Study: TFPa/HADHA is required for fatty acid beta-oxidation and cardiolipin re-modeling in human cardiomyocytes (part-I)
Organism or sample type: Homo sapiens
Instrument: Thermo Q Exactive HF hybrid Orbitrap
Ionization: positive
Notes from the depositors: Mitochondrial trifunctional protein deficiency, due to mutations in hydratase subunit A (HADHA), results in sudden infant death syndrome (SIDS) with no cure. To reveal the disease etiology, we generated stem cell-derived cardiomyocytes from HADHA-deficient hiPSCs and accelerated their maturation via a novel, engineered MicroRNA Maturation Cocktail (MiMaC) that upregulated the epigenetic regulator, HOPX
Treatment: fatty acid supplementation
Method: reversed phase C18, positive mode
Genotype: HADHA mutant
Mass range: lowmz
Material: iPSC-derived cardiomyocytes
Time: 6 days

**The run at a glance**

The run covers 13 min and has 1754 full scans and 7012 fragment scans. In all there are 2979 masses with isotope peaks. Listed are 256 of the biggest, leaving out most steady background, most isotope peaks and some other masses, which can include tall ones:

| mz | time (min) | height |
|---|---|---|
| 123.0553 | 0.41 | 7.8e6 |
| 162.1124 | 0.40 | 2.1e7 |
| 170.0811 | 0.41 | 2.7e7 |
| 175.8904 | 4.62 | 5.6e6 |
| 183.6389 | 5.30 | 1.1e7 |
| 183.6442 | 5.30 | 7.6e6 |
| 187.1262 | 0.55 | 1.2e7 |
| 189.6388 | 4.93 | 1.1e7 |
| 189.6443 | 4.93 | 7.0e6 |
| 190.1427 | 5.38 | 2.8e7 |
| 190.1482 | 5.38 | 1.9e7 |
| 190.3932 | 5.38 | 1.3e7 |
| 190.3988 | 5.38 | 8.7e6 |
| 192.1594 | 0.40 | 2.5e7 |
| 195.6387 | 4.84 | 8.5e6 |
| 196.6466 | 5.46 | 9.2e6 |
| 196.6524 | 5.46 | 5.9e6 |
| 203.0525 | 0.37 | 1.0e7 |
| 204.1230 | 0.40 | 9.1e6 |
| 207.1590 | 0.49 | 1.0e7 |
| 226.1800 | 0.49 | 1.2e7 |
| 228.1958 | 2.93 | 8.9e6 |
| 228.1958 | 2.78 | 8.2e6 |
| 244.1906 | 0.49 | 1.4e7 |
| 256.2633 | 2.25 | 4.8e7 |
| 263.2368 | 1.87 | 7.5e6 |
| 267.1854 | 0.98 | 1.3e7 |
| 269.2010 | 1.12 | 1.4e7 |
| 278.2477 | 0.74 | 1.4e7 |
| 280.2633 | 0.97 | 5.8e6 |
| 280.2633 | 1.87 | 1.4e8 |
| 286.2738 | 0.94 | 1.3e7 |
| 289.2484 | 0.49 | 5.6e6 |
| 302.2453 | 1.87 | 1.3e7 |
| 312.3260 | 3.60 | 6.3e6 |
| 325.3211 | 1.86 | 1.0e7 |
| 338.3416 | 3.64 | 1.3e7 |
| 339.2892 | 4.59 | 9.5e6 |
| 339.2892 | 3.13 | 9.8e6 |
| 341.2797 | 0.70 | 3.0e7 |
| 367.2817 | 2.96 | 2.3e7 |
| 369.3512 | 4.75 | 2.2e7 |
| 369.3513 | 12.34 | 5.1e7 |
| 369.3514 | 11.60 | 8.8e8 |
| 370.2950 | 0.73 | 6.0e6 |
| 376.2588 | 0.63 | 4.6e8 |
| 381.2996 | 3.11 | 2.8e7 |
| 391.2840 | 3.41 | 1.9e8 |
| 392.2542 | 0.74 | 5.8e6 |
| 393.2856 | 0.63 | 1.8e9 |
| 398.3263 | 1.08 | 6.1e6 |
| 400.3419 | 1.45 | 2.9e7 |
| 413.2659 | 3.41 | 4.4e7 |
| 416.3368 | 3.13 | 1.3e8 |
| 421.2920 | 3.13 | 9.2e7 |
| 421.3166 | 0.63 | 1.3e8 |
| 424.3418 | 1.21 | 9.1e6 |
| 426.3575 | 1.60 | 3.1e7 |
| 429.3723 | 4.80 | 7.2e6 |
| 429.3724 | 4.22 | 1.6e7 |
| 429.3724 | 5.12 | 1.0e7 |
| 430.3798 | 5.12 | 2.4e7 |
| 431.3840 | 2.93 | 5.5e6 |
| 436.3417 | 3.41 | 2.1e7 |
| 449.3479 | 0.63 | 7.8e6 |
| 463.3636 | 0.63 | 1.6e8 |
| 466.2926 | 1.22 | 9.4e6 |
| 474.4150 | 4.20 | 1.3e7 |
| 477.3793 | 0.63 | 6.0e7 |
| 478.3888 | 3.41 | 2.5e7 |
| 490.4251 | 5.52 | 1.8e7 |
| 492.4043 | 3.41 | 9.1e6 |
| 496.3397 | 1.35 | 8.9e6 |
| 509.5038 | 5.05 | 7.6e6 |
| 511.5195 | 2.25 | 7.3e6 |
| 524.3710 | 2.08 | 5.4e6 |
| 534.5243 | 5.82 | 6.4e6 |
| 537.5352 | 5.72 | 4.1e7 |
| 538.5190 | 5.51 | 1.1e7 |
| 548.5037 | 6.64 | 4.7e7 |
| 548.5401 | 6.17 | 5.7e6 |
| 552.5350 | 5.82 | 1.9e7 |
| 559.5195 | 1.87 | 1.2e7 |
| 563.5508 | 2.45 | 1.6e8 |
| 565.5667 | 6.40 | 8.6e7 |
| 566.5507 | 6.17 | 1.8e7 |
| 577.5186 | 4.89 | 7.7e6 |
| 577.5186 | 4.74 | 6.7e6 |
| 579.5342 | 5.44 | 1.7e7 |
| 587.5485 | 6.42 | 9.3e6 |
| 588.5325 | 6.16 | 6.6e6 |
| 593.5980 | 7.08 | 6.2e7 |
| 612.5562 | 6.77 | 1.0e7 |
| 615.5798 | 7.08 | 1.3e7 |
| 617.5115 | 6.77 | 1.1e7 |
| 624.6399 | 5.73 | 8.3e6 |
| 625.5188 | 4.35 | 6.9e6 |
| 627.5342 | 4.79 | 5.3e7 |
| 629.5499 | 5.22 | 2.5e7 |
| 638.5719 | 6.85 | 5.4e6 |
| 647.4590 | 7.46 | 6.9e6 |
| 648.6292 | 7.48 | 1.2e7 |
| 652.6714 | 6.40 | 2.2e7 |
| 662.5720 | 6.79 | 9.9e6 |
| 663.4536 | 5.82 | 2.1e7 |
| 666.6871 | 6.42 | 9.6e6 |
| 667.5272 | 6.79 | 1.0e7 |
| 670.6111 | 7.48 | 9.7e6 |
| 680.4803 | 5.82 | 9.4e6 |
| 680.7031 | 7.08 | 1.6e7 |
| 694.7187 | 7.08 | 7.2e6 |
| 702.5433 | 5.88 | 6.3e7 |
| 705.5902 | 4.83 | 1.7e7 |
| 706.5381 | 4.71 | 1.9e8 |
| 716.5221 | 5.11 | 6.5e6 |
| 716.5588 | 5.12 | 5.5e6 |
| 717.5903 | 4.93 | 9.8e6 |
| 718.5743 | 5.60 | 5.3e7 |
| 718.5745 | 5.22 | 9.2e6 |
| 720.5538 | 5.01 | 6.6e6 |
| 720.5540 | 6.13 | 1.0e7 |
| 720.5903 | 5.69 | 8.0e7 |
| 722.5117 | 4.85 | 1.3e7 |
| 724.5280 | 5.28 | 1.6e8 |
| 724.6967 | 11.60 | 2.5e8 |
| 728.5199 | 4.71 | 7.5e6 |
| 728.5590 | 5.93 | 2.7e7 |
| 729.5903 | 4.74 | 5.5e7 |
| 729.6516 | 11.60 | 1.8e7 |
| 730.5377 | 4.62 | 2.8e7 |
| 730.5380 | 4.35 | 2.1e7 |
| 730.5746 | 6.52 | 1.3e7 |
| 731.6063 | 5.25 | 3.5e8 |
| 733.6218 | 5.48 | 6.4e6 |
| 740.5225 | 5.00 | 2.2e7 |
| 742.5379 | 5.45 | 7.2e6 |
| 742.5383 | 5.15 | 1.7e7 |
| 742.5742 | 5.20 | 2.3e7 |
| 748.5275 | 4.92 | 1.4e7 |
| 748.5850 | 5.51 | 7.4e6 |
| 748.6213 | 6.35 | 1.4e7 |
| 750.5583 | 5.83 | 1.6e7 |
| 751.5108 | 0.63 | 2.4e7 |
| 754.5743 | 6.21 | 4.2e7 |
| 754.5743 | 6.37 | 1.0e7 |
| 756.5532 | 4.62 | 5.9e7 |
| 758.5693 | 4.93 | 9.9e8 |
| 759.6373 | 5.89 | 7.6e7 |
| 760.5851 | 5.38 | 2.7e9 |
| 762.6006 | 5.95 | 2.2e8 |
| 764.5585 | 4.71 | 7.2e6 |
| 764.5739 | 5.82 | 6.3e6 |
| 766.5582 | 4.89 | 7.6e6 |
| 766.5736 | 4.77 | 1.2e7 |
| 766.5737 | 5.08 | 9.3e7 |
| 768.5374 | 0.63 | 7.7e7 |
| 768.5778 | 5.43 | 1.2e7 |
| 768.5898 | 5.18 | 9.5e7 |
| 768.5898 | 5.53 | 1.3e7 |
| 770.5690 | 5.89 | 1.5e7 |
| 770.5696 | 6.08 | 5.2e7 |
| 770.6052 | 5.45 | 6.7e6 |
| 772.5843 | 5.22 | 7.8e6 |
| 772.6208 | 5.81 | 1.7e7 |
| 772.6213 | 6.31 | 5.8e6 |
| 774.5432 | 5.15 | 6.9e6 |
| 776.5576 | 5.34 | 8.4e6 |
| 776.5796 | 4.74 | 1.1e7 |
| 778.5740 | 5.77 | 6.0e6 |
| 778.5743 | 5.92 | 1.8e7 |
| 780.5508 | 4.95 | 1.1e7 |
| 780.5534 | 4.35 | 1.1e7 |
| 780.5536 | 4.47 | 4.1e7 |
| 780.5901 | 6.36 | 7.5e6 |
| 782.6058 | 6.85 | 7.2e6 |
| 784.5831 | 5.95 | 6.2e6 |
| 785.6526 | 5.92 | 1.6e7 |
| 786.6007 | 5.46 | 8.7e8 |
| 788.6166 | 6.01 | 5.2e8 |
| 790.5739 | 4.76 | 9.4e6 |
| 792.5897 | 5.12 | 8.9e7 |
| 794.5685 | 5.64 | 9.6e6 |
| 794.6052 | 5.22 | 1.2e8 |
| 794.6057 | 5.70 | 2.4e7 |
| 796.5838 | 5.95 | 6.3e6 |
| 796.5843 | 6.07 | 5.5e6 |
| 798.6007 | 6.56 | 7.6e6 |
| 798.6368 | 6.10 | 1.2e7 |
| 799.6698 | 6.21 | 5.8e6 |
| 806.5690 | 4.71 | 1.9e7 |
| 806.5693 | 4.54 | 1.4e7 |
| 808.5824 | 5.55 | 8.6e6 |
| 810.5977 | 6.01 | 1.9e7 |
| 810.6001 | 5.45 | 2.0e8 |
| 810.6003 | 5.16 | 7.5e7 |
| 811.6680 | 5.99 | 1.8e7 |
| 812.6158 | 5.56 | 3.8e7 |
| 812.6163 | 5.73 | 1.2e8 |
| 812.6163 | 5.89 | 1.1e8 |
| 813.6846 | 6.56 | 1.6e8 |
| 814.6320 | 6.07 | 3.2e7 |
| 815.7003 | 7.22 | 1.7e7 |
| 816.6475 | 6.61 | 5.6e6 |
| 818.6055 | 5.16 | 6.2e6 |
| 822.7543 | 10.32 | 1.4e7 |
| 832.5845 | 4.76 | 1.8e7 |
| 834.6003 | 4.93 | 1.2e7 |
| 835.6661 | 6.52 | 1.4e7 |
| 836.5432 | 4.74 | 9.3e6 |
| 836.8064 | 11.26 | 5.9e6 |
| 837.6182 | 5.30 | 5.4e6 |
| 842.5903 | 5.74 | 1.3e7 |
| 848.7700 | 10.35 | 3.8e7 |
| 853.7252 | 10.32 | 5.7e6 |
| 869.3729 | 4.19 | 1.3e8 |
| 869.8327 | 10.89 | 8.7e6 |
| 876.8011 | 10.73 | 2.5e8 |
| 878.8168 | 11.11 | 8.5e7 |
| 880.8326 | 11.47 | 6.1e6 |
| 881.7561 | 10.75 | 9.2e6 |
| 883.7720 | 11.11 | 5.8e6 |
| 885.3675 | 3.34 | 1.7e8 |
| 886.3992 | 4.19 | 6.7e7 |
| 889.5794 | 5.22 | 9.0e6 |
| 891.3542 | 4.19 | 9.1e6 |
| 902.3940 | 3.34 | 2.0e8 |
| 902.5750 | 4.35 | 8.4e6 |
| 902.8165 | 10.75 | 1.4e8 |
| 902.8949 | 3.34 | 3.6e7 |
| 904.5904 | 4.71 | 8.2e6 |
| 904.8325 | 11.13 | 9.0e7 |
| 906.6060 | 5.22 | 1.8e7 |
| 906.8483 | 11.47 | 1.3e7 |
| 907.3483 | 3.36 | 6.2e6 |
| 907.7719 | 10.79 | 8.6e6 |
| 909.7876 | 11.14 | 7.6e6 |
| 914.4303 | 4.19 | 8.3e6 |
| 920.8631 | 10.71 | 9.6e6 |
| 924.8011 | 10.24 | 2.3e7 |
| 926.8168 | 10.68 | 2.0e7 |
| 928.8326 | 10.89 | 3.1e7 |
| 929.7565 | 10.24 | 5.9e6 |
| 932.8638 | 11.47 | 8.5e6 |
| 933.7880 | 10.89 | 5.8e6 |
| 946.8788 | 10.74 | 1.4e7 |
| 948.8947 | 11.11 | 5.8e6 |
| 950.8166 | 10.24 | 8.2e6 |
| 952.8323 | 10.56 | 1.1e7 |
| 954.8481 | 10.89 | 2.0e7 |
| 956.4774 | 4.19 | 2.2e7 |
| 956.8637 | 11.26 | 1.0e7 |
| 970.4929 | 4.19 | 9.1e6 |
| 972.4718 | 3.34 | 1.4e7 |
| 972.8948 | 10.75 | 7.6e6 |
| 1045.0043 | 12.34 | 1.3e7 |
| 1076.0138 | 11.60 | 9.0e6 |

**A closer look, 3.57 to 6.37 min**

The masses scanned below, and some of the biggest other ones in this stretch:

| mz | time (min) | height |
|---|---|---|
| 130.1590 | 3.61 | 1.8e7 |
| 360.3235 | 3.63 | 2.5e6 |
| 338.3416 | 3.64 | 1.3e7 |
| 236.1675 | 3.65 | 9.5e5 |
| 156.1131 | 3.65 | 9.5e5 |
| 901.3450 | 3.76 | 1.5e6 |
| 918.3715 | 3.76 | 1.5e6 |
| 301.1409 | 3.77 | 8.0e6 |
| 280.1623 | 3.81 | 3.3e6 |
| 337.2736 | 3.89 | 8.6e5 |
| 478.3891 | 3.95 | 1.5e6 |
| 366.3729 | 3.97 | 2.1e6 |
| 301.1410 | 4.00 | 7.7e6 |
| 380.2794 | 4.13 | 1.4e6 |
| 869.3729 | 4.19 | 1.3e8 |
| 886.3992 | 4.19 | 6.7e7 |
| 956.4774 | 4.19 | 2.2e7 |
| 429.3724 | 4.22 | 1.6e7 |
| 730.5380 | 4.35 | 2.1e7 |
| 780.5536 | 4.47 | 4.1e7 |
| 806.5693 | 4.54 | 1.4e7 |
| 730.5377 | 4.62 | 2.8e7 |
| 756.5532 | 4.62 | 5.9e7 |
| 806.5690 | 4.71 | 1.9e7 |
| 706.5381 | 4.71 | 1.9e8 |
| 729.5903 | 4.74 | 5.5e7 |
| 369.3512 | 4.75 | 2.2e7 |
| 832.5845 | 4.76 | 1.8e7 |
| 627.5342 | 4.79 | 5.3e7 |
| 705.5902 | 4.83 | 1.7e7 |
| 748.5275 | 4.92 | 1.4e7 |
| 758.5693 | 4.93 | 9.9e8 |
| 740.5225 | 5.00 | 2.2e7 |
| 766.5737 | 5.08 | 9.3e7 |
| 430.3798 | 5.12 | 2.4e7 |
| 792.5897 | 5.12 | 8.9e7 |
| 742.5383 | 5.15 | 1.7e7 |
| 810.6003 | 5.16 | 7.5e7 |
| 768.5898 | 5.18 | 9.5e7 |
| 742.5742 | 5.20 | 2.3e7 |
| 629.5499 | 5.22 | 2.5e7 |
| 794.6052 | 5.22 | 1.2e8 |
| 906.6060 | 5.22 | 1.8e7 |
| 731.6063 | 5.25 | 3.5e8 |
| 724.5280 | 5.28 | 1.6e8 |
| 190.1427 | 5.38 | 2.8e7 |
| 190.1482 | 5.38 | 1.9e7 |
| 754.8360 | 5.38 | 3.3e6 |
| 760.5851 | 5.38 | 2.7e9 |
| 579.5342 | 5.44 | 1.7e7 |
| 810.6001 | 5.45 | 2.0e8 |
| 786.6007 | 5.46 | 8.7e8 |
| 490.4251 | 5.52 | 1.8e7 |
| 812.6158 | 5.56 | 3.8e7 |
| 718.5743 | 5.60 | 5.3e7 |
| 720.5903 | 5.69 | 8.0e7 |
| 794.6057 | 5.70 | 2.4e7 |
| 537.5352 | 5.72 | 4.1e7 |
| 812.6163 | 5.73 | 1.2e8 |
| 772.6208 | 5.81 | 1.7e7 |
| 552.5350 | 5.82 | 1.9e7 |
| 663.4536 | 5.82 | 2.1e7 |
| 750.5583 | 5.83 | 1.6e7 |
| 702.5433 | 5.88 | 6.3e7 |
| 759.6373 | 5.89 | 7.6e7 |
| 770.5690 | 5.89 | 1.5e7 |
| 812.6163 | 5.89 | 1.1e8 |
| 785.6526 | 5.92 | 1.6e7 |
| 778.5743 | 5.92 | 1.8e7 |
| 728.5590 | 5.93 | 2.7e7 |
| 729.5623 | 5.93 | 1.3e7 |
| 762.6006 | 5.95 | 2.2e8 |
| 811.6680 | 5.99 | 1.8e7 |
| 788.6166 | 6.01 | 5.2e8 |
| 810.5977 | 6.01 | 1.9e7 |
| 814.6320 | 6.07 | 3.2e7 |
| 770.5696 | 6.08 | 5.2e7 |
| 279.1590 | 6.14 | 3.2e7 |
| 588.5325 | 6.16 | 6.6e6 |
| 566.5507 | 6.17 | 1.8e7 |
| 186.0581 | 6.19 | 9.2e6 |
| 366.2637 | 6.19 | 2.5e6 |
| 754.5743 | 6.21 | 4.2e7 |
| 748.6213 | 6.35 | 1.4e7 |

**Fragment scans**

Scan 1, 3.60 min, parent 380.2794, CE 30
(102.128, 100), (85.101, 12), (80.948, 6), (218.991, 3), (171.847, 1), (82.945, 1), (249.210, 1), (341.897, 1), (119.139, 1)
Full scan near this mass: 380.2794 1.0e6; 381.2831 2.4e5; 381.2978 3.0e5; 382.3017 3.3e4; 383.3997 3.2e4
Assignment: Ion formula probably C22H38NO4+. Confidence 0.69.
Fragment ions:
- 102.128 C6H16N+
- 85.101 C6H13+

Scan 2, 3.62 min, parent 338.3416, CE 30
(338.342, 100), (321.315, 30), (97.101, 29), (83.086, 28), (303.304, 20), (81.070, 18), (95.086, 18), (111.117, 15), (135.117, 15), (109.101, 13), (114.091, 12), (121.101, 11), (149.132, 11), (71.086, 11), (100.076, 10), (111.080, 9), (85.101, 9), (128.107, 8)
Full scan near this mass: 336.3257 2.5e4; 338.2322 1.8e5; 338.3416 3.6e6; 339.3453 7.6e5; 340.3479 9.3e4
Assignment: C22H43NO, seen as [M+H]+: FA 22:1 amide.
Fragment ions:
- 338.342 precursor
- 321.315 C22H41O+ (NH3 lost)
- 303.304 C22H39+ (H2O + NH3 lost)
- 149.132 C11H17+
- 135.117 C10H15+
- 128.107 C7H14NO+
- 121.101 C9H13+
- 114.091 C6H12NO+
- 111.117 C8H15+
- 111.080 C7H11O+
- 109.101 C8H13+
- 100.076 C5H10NO+
- 97.101 C7H13+
- 95.086 C7H11+
- 85.101 C6H13+
- 83.086 C6H11+
- 81.070 C6H9+
- 71.086 C5H11+

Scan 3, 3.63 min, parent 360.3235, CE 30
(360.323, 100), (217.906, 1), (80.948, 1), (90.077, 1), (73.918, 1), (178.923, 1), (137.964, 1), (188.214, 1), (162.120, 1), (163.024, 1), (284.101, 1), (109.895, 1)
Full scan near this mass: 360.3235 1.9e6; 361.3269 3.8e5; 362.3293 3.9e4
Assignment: Appears at about the same time as scan 2, and the two masses fit one molecule, C22H43NO, as [M+H]+ there and [M+Na]+ here. The ion is then C22H43NNaO+.

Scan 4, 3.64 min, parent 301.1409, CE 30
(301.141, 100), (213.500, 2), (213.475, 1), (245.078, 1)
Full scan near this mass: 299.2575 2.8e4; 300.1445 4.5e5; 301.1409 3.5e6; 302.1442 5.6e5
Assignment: Ion formula probably C16H22NaO4+. This scan alone may not settle the call.

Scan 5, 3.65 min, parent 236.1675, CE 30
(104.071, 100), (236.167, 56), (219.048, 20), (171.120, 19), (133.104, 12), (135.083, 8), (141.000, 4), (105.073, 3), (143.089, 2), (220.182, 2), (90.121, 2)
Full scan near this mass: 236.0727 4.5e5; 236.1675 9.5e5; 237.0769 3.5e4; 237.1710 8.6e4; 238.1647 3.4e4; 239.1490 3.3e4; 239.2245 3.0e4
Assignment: Ranked ion formulas (unconfirmed): C11H26NO2S+ 0.58. Top candidate: [M+H]+ of C11H25NO2S. If C11H26NO2S+: assigned ions: 171.120 C10H19S+, 135.083 C6H15OS+, 133.104 C7H17S+, 104.071 C4H10NO2+.

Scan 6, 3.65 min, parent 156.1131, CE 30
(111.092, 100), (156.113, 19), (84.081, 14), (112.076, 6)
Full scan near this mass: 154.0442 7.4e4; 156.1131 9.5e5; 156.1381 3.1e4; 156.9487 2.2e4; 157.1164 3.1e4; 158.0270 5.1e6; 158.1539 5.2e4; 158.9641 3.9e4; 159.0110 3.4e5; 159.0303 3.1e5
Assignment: C7H14N3O+; most likely C7H13N3O as [M+H]+. No structure assigned. Confidence 0.71.
Fragment ions:
- 156.113 precursor
- 112.076 C6H10NO+ (CH4N2 lost)
- 111.092 C6H11N2+ (CH3NO lost)
- 84.081 C5H10N+ (C2H4N2O lost)

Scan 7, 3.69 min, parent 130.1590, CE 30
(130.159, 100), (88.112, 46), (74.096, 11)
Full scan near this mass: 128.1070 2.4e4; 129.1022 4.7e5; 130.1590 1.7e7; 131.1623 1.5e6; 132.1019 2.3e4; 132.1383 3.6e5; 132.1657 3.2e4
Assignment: Ion formula C8H20N+; adduct and structure open. Confidence 1.00.
Fragment ions:
- 130.159 precursor
- 88.112 C5H14N+ (C3H6 lost)
- 74.096 C4H12N+ (C4H8 lost)

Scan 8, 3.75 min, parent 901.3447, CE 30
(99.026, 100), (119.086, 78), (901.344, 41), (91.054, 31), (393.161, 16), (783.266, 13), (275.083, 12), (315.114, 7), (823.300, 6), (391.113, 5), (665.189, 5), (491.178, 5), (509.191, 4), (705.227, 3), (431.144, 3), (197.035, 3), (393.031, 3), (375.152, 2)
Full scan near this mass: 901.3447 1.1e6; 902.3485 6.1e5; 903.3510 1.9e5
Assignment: Small ions: 119.086 C9H11+, 91.054 C7H7+.

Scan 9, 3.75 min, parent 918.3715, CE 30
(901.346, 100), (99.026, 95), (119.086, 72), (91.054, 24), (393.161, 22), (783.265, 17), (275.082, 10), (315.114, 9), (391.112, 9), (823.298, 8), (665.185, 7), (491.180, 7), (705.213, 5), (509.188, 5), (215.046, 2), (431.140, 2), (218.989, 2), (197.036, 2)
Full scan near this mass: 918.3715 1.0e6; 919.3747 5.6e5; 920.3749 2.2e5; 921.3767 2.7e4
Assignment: Neutral losses: NH3 to 901.346. Small ions: 119.086 C9H11+, 91.054 C7H7+.

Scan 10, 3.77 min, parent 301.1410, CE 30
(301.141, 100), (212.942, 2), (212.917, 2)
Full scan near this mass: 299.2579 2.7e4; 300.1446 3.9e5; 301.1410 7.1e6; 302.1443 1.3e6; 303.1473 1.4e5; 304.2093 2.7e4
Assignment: Ion formula C16H22NaO4+; adduct and structure open. Another ion of the same compound would help confirm this.

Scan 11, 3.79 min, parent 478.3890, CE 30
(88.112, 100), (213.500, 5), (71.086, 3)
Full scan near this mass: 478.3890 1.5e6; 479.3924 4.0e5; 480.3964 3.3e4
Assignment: Ion formula probably C29H52NO4+. Confidence 0.81.
Fragment ions:
- 88.112 C5H14N+

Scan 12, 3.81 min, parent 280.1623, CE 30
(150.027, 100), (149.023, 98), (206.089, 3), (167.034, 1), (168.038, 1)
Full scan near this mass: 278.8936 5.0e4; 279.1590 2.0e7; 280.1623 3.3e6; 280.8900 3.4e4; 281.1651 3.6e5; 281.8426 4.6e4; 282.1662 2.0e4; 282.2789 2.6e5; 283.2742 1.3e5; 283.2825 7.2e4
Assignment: Ion formula C16H23O4+; adduct and structure open. The selected precursor is its M+1 isotope peak.

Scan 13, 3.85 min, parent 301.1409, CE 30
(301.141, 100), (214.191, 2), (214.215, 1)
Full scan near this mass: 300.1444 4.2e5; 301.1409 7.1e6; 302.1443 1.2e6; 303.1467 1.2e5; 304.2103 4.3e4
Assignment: Ion formula C16H22NaO4+; adduct and structure open. Another ion of the same compound would help confirm this.

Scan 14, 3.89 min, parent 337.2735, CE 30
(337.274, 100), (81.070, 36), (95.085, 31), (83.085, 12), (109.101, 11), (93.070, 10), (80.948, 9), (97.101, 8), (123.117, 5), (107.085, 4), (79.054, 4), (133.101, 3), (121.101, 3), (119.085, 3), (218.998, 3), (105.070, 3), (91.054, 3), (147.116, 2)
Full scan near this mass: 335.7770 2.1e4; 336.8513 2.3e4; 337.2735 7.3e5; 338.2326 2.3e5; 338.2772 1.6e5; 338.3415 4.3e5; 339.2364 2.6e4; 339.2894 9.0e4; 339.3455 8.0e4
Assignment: Tentatively the lipid MG 18:2 (C21H38O4, [M+H-H2O]+). Confidence 0.57.
Fragment ions:
- 337.274 precursor
- 147.116 C11H15+ (C10H22O3 lost)
- 133.101 C10H13+
- 123.117 C9H15+
- 121.101 C9H13+
- 119.085 C9H11+
- 109.101 C8H13+
- 107.085 C8H11+
- 105.070 C8H9+
- 97.101 C7H13+
- 95.085 C7H11+
- 93.070 C7H9+
- 91.054 C7H7+
- 83.085 C6H11+
- 81.070 C6H9+
- 79.054 C6H7+

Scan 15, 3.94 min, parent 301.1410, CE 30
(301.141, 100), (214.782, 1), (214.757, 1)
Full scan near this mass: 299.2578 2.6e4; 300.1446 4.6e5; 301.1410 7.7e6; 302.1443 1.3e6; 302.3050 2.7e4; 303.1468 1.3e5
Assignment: Ion formula C16H22NaO4+; adduct and structure open. Another ion of the same compound would help confirm this.

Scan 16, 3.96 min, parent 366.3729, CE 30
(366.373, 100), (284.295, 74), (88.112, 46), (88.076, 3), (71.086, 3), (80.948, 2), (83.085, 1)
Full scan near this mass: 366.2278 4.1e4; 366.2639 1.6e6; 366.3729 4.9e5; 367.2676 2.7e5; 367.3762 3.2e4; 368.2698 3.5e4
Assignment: C24H48NO+; most likely C24H47NO as [M+H]+. No structure assigned. Confidence 0.73. The spectrum may be mixed.
Fragment ions:
- 366.373 precursor
- 284.295 C18H38NO+ (C6H10 lost)
- 88.112 C5H14N+
- 88.076 C4H10NO+
- 71.086 C5H11+

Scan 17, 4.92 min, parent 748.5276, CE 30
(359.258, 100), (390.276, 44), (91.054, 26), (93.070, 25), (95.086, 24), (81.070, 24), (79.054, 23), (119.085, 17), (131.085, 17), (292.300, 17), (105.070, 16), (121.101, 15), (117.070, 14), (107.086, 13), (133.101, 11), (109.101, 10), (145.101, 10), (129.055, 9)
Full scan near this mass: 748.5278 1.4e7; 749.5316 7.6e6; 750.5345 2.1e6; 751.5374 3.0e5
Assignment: C43H75NO7P+; most likely C43H74NO7P as [M+H]+. No structure assigned. Confidence 0.99.
Fragment ions:
- 390.276 C20H41NO4P+
- 359.258 C23H35O3+
- 292.300 C20H38N+
- 145.101 C11H13+
- 133.101 C10H13+
- 131.085 C10H11+
- 129.055 C6H9O3+
- 121.101 C9H13+
- 119.085 C9H11+
- 117.070 C9H9+
- 109.101 C8H13+
- 107.086 C8H11+
- 105.070 C8H9+
- 95.086 C7H11+
- 93.070 C7H9+
- 91.054 C7H7+
- 81.070 C6H9+
- 79.054 C6H7+

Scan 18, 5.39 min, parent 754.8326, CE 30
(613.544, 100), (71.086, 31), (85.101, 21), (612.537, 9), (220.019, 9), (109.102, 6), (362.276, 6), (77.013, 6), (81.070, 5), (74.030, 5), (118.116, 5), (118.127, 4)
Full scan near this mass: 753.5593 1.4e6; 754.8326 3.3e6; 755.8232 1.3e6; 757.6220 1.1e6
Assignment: Small ions: 85.101 C6H13+, 81.070 C6H9+, 71.086 C5H11+.

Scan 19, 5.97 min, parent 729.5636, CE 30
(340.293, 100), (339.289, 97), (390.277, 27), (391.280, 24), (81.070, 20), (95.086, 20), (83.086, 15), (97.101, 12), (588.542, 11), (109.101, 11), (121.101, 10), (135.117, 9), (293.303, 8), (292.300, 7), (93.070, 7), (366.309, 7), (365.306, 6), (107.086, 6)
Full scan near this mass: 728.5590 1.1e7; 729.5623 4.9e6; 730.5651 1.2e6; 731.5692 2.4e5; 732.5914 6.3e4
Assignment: Ion formula C41H79NO7P+; adduct and structure open. The selected precursor is its M+1 isotope peak. Confidence 0.93.

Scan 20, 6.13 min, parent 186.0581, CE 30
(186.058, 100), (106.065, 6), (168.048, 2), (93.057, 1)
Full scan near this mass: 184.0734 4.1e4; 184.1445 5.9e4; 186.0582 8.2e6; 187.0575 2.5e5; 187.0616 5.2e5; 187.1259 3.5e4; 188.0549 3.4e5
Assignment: Ion formula probably C8H12NO2S+. This spectrum alone may not be enough to confirm it. Confidence 0.80.
Fragment ions:
- 186.058 precursor
- 168.048 C8H10NOS+ (H2O lost)
- 106.065 C7H8N+ (CH4O2S lost)
- 93.057 C6H7N+•

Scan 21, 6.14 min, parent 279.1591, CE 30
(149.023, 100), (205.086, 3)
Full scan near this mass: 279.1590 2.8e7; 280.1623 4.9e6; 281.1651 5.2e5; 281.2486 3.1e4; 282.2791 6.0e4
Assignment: Tentatively Dibutyl phthalate, CCCCOC(=O)c1ccccc1C(=O)OCCCC or a related isomer (C16H22O4, [M+H]+). Confidence 0.62.
Structure candidates for C16H22O4 [M+H]+, most likely first:
- Dibutyl phthalate, CCCCOC(=O)c1ccccc1C(=O)OCCCC 0.44
- Diisobutyl phthalate, CC(C)COC(=O)c1ccccc1C(=O)OCC(C)C 0.06
- Octyl hydrogen phthalate, CCCCCCCCOC(=O)c1ccccc1C(=O)O 0.05
- other 0.45
Fragment ions:
- 149.023 C8H5O3+ (C8H18O lost)

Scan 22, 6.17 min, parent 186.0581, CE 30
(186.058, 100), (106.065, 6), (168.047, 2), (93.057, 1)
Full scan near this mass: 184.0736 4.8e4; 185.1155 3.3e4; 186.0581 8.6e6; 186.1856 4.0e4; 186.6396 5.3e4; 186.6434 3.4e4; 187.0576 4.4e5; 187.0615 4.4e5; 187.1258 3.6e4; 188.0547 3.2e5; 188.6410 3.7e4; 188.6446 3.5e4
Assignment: Ion formula probably C8H12NO2S+. This spectrum alone may not be enough to confirm it. Confidence 0.81.
Fragment ions:
- 186.058 precursor
- 168.047 C8H10NOS+ (H2O lost)
- 106.065 C7H8N+ (CH4O2S lost)
- 93.057 C6H7N+•

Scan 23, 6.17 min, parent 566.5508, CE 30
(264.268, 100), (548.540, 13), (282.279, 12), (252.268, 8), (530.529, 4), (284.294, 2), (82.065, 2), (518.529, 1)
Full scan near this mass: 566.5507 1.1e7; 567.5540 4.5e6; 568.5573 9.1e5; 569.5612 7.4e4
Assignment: Lipid: Cer 18:1;O2/18:0 (C36H71NO3, [M+H]+).
Fragment ions:
- 548.540 C36H70NO2+ (H2O lost)
- 282.279 C18H36NO+
- 264.268 C18H34N+
- 252.268 C17H34N+

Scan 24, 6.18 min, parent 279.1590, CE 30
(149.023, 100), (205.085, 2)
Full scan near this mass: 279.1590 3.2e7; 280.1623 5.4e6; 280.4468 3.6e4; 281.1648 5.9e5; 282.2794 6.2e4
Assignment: Tentatively Dibutyl phthalate, CCCCOC(=O)c1ccccc1C(=O)OCCCC or a related isomer (C16H22O4, [M+H]+). Confidence 0.62.
Structure candidates for C16H22O4 [M+H]+, most likely first:
- Dibutyl phthalate, CCCCOC(=O)c1ccccc1C(=O)OCCCC 0.44
- Diisobutyl phthalate, CC(C)COC(=O)c1ccccc1C(=O)OCC(C)C 0.06
- Octyl hydrogen phthalate, CCCCCCCCOC(=O)c1ccccc1C(=O)O 0.05
- other 0.45
Fragment ions:
- 149.023 C8H5O3+ (C8H18O lost)

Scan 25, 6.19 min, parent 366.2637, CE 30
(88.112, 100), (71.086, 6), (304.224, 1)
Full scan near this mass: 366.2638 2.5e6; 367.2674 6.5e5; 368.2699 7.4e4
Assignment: Ion formula probably C21H36NO4+. Confidence 0.66.
Fragment ions:
- 88.112 C5H14N+
- 71.086 C5H11+

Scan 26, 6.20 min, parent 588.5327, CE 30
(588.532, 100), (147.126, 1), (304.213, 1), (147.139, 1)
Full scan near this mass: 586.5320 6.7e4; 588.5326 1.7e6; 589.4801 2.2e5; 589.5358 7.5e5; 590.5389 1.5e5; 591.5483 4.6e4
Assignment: Elutes with scan 23, and the two masses fit one molecule, C36H71NO3, as [M+H]+ there and [M+Na]+ here. Tentatively the lipid Cer 36:1;O2 (C36H71NO3, [M+Na]+). Another ion of the same compound would help confirm this. Confidence 0.67.
Fragment ions:
- 588.532 precursor
- 147.139 C8H19O2+

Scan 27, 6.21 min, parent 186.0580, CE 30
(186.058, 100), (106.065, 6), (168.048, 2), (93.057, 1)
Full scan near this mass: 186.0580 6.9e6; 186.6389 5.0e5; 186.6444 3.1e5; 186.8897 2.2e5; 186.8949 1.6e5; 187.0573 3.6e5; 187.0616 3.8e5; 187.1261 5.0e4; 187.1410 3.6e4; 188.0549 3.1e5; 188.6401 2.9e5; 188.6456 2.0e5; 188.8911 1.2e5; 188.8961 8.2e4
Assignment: Ion formula probably C8H12NO2S+. This spectrum alone may not be enough to confirm it. Confidence 0.73.
Fragment ions:
- 186.058 precursor
- 168.048 C8H10NOS+ (H2O lost)
- 106.065 C7H8N+ (CH4O2S lost)
- 93.057 C6H7N+•

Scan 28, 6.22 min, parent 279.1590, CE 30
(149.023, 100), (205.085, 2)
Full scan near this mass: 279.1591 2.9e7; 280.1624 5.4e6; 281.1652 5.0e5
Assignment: Tentatively Dibutyl phthalate, CCCCOC(=O)c1ccccc1C(=O)OCCCC or a related isomer (C16H22O4, [M+H]+). Confidence 0.59. Likely class: Benzene and substituted derivatives.
Structure candidates for C16H22O4 [M+H]+, most likely first:
- Dibutyl phthalate, CCCCOC(=O)c1ccccc1C(=O)OCCCC 0.44
- Diisobutyl phthalate, CC(C)COC(=O)c1ccccc1C(=O)OCC(C)C 0.07
- Octyl hydrogen phthalate, CCCCCCCCOC(=O)c1ccccc1C(=O)O 0.05
- other 0.44
Fragment ions:
- 149.023 C8H5O3+ (C8H18O lost)

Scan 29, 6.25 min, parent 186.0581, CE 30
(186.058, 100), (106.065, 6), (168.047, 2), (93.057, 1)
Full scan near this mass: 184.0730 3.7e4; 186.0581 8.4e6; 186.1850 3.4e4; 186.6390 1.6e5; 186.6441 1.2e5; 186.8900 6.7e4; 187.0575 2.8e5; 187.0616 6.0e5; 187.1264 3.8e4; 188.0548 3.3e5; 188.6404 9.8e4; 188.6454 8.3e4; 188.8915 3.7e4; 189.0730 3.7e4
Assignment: Ion formula probably C8H12NO2S+. This spectrum alone may not be enough to confirm it. Confidence 0.81.
Fragment ions:
- 186.058 precursor
- 168.047 C8H10NOS+ (H2O lost)
- 106.065 C7H8N+ (CH4O2S lost)
- 93.057 C6H7N+•

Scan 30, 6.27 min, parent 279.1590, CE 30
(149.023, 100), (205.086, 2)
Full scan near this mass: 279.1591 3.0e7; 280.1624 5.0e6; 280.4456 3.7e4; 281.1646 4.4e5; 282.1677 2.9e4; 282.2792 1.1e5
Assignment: Tentatively Dibutyl phthalate, CCCCOC(=O)c1ccccc1C(=O)OCCCC or a related isomer (C16H22O4, [M+H]+). Confidence 0.62. Likely class: Benzene and substituted derivatives.
Structure candidates for C16H22O4 [M+H]+, most likely first:
- Dibutyl phthalate, CCCCOC(=O)c1ccccc1C(=O)OCCCC 0.44
- Diisobutyl phthalate, CC(C)COC(=O)c1ccccc1C(=O)OCC(C)C 0.06
- Octyl hydrogen phthalate, CCCCCCCCOC(=O)c1ccccc1C(=O)O 0.05
- other 0.45
Fragment ions:
- 149.023 C8H5O3+ (C8H18O lost)

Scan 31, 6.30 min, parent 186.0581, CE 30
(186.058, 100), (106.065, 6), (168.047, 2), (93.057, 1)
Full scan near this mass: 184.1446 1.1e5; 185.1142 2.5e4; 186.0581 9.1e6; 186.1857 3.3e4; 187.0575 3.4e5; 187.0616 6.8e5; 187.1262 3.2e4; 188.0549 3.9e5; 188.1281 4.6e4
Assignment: Ion formula probably C8H12NO2S+. This spectrum alone may not be enough to confirm it. Confidence 0.80.
Fragment ions:
- 186.058 precursor
- 168.047 C8H10NOS+ (H2O lost)
- 106.065 C7H8N+ (CH4O2S lost)
- 93.057 C6H7N+•

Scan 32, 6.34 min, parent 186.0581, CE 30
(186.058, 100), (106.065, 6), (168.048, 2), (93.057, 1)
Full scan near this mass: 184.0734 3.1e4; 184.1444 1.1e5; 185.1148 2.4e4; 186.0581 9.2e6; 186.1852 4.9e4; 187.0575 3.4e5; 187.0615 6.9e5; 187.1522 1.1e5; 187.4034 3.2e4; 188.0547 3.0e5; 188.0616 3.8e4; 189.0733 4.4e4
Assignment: Ion formula probably C8H12NO2S+. This spectrum alone may not be enough to confirm it. Confidence 0.81.
Fragment ions:
- 186.058 precursor
- 168.048 C8H10NOS+ (H2O lost)
- 106.065 C7H8N+ (CH4O2S lost)
- 93.057 C6H7N+•

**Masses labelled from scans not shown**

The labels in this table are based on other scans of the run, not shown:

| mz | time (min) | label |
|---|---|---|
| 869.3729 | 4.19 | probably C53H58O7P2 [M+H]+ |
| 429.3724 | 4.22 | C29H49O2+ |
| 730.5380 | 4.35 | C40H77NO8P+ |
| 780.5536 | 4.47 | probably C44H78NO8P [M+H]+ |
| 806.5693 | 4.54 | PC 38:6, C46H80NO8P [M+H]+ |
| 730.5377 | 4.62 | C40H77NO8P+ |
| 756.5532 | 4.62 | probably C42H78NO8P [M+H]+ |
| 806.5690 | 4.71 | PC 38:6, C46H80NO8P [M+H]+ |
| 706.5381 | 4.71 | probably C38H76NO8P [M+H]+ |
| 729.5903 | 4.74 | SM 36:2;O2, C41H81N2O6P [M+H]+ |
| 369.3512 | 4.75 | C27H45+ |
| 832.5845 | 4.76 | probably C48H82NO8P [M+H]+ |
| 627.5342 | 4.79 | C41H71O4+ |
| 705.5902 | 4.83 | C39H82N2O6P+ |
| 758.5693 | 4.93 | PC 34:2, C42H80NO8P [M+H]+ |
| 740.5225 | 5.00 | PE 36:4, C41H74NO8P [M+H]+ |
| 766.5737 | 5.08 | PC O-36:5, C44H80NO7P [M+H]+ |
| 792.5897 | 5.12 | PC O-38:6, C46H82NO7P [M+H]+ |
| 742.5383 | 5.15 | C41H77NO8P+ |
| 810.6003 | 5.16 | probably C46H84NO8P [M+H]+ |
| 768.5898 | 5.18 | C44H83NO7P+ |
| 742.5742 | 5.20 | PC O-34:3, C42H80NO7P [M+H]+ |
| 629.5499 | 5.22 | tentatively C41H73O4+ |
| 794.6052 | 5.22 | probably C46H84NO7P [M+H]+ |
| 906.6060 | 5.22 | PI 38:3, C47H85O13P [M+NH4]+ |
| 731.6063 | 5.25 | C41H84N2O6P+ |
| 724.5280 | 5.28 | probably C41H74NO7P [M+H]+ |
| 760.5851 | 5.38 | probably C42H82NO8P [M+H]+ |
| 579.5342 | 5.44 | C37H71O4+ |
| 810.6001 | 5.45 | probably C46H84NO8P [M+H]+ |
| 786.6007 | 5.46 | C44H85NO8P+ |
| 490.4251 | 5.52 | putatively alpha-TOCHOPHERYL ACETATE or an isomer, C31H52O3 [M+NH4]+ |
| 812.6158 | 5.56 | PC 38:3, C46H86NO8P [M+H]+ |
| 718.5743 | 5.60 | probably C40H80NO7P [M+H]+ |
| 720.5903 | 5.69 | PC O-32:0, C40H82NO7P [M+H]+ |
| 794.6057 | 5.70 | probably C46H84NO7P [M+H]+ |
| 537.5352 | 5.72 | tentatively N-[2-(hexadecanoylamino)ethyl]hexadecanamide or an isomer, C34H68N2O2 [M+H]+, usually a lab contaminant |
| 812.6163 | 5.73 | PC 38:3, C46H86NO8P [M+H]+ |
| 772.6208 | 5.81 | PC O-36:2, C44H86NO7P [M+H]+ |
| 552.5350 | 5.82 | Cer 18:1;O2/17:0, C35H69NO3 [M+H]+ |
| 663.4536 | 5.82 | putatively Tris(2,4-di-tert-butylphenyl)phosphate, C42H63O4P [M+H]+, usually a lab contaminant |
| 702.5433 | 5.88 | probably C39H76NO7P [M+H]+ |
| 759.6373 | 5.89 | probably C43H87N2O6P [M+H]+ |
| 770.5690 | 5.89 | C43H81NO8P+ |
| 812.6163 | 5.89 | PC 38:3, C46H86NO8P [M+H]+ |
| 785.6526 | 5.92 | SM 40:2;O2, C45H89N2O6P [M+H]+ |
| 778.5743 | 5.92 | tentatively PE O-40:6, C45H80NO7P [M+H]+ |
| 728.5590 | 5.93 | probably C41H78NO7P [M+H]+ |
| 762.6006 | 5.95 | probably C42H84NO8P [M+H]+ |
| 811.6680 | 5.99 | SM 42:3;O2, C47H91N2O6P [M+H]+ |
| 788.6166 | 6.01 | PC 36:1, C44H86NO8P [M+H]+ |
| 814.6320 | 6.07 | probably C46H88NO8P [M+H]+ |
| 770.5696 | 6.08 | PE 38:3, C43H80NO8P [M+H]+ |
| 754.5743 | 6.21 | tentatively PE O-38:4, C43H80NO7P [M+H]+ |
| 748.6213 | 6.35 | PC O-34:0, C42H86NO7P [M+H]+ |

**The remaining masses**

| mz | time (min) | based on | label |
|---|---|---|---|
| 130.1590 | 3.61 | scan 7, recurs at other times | C8H20N+ (perhaps background, or a peak's tail) |
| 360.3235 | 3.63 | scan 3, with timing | probably [M+Na]+ of the molecule that gives 338.3416 (putatively FA 22:1 amide), usually a lab contaminant |
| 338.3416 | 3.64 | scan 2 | putatively FA 22:1 amide, C22H43NO [M+H]+, usually a lab contaminant |
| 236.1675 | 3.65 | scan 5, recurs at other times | unassigned (perhaps background, or a peak's tail) |
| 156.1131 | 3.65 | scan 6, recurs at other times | probably C7H13N3O [M+H]+ (perhaps background, or a peak's tail) |
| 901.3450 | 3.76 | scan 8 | unassigned |
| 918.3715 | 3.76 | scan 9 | unassigned |
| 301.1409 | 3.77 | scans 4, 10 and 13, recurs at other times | tentatively C16H22NaO4+ (perhaps background, or a peak's tail) |
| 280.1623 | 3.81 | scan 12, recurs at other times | perhaps an isotope peak of C16H23O4+ (perhaps background, or a peak's tail) |
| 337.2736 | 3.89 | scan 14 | tentatively MG 18:2, C21H38O4 [M+H-H2O]+ |
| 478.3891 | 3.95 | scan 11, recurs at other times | tentatively C29H52NO4+ (perhaps background, or a peak's tail) |
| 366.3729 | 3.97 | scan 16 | probably C24H47NO [M+H]+ (the spectrum may be mixed) |
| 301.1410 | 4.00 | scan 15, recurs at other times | probably C16H22NaO4+ (perhaps background, or a peak's tail) |
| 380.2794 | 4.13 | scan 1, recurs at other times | tentatively C22H38NO4+ (perhaps background, or a peak's tail) |
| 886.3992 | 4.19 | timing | probably [M+NH4]+ of the molecule that gives 869.3729 (C53H58O7P2) |
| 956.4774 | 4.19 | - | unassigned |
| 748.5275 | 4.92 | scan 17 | probably C43H74NO7P [M+H]+ |
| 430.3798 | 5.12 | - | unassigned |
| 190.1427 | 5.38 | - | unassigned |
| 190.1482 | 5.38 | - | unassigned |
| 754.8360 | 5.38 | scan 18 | unassigned |
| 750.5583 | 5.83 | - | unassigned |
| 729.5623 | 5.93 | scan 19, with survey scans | probably an isotope peak of 728.5590 |
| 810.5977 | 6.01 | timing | probably [M+Na]+ of the molecule that gives 788.6166 (PC 36:1) |
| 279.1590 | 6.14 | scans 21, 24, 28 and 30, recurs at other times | tentatively Dibutyl phthalate or an isomer, C16H22O4 [M+H]+, usually a lab contaminant (perhaps background, or a peak's tail) |
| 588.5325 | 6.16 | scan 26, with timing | probably [M+Na]+ of the molecule that gives 566.5507 (Cer 18:1;O2/18:0) |
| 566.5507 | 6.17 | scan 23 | Cer 18:1;O2/18:0, C36H71NO3 [M+H]+ |
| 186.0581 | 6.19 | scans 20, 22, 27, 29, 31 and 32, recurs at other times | tentatively C8H12NO2S+ (perhaps background, or a peak's tail) |
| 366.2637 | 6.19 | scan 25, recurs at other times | tentatively C21H36NO4+ (perhaps background, or a peak's tail) |

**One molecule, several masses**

- At 3.64 min, 2 masses probably come from one molecule, putatively FA 22:1 amide (C22H43NO), usually a lab contaminant: 338.3416 [M+H]+ and 360.3235 [M+Na]+.
- At 4.19 min, 2 masses probably come from one molecule, C53H58O7P2: 869.3729 [M+H]+ and 886.3992 [M+NH4]+.
- At 6.01 min, 2 masses probably come from one molecule, PC 36:1 (C44H86NO8P): 788.6166 [M+H]+ and 810.5977 [M+Na]+.
- At 6.17 min, 2 masses probably come from one molecule, Cer 18:1;O2/18:0 (C36H71NO3): 566.5507 [M+H]+ and 588.5325 [M+Na]+.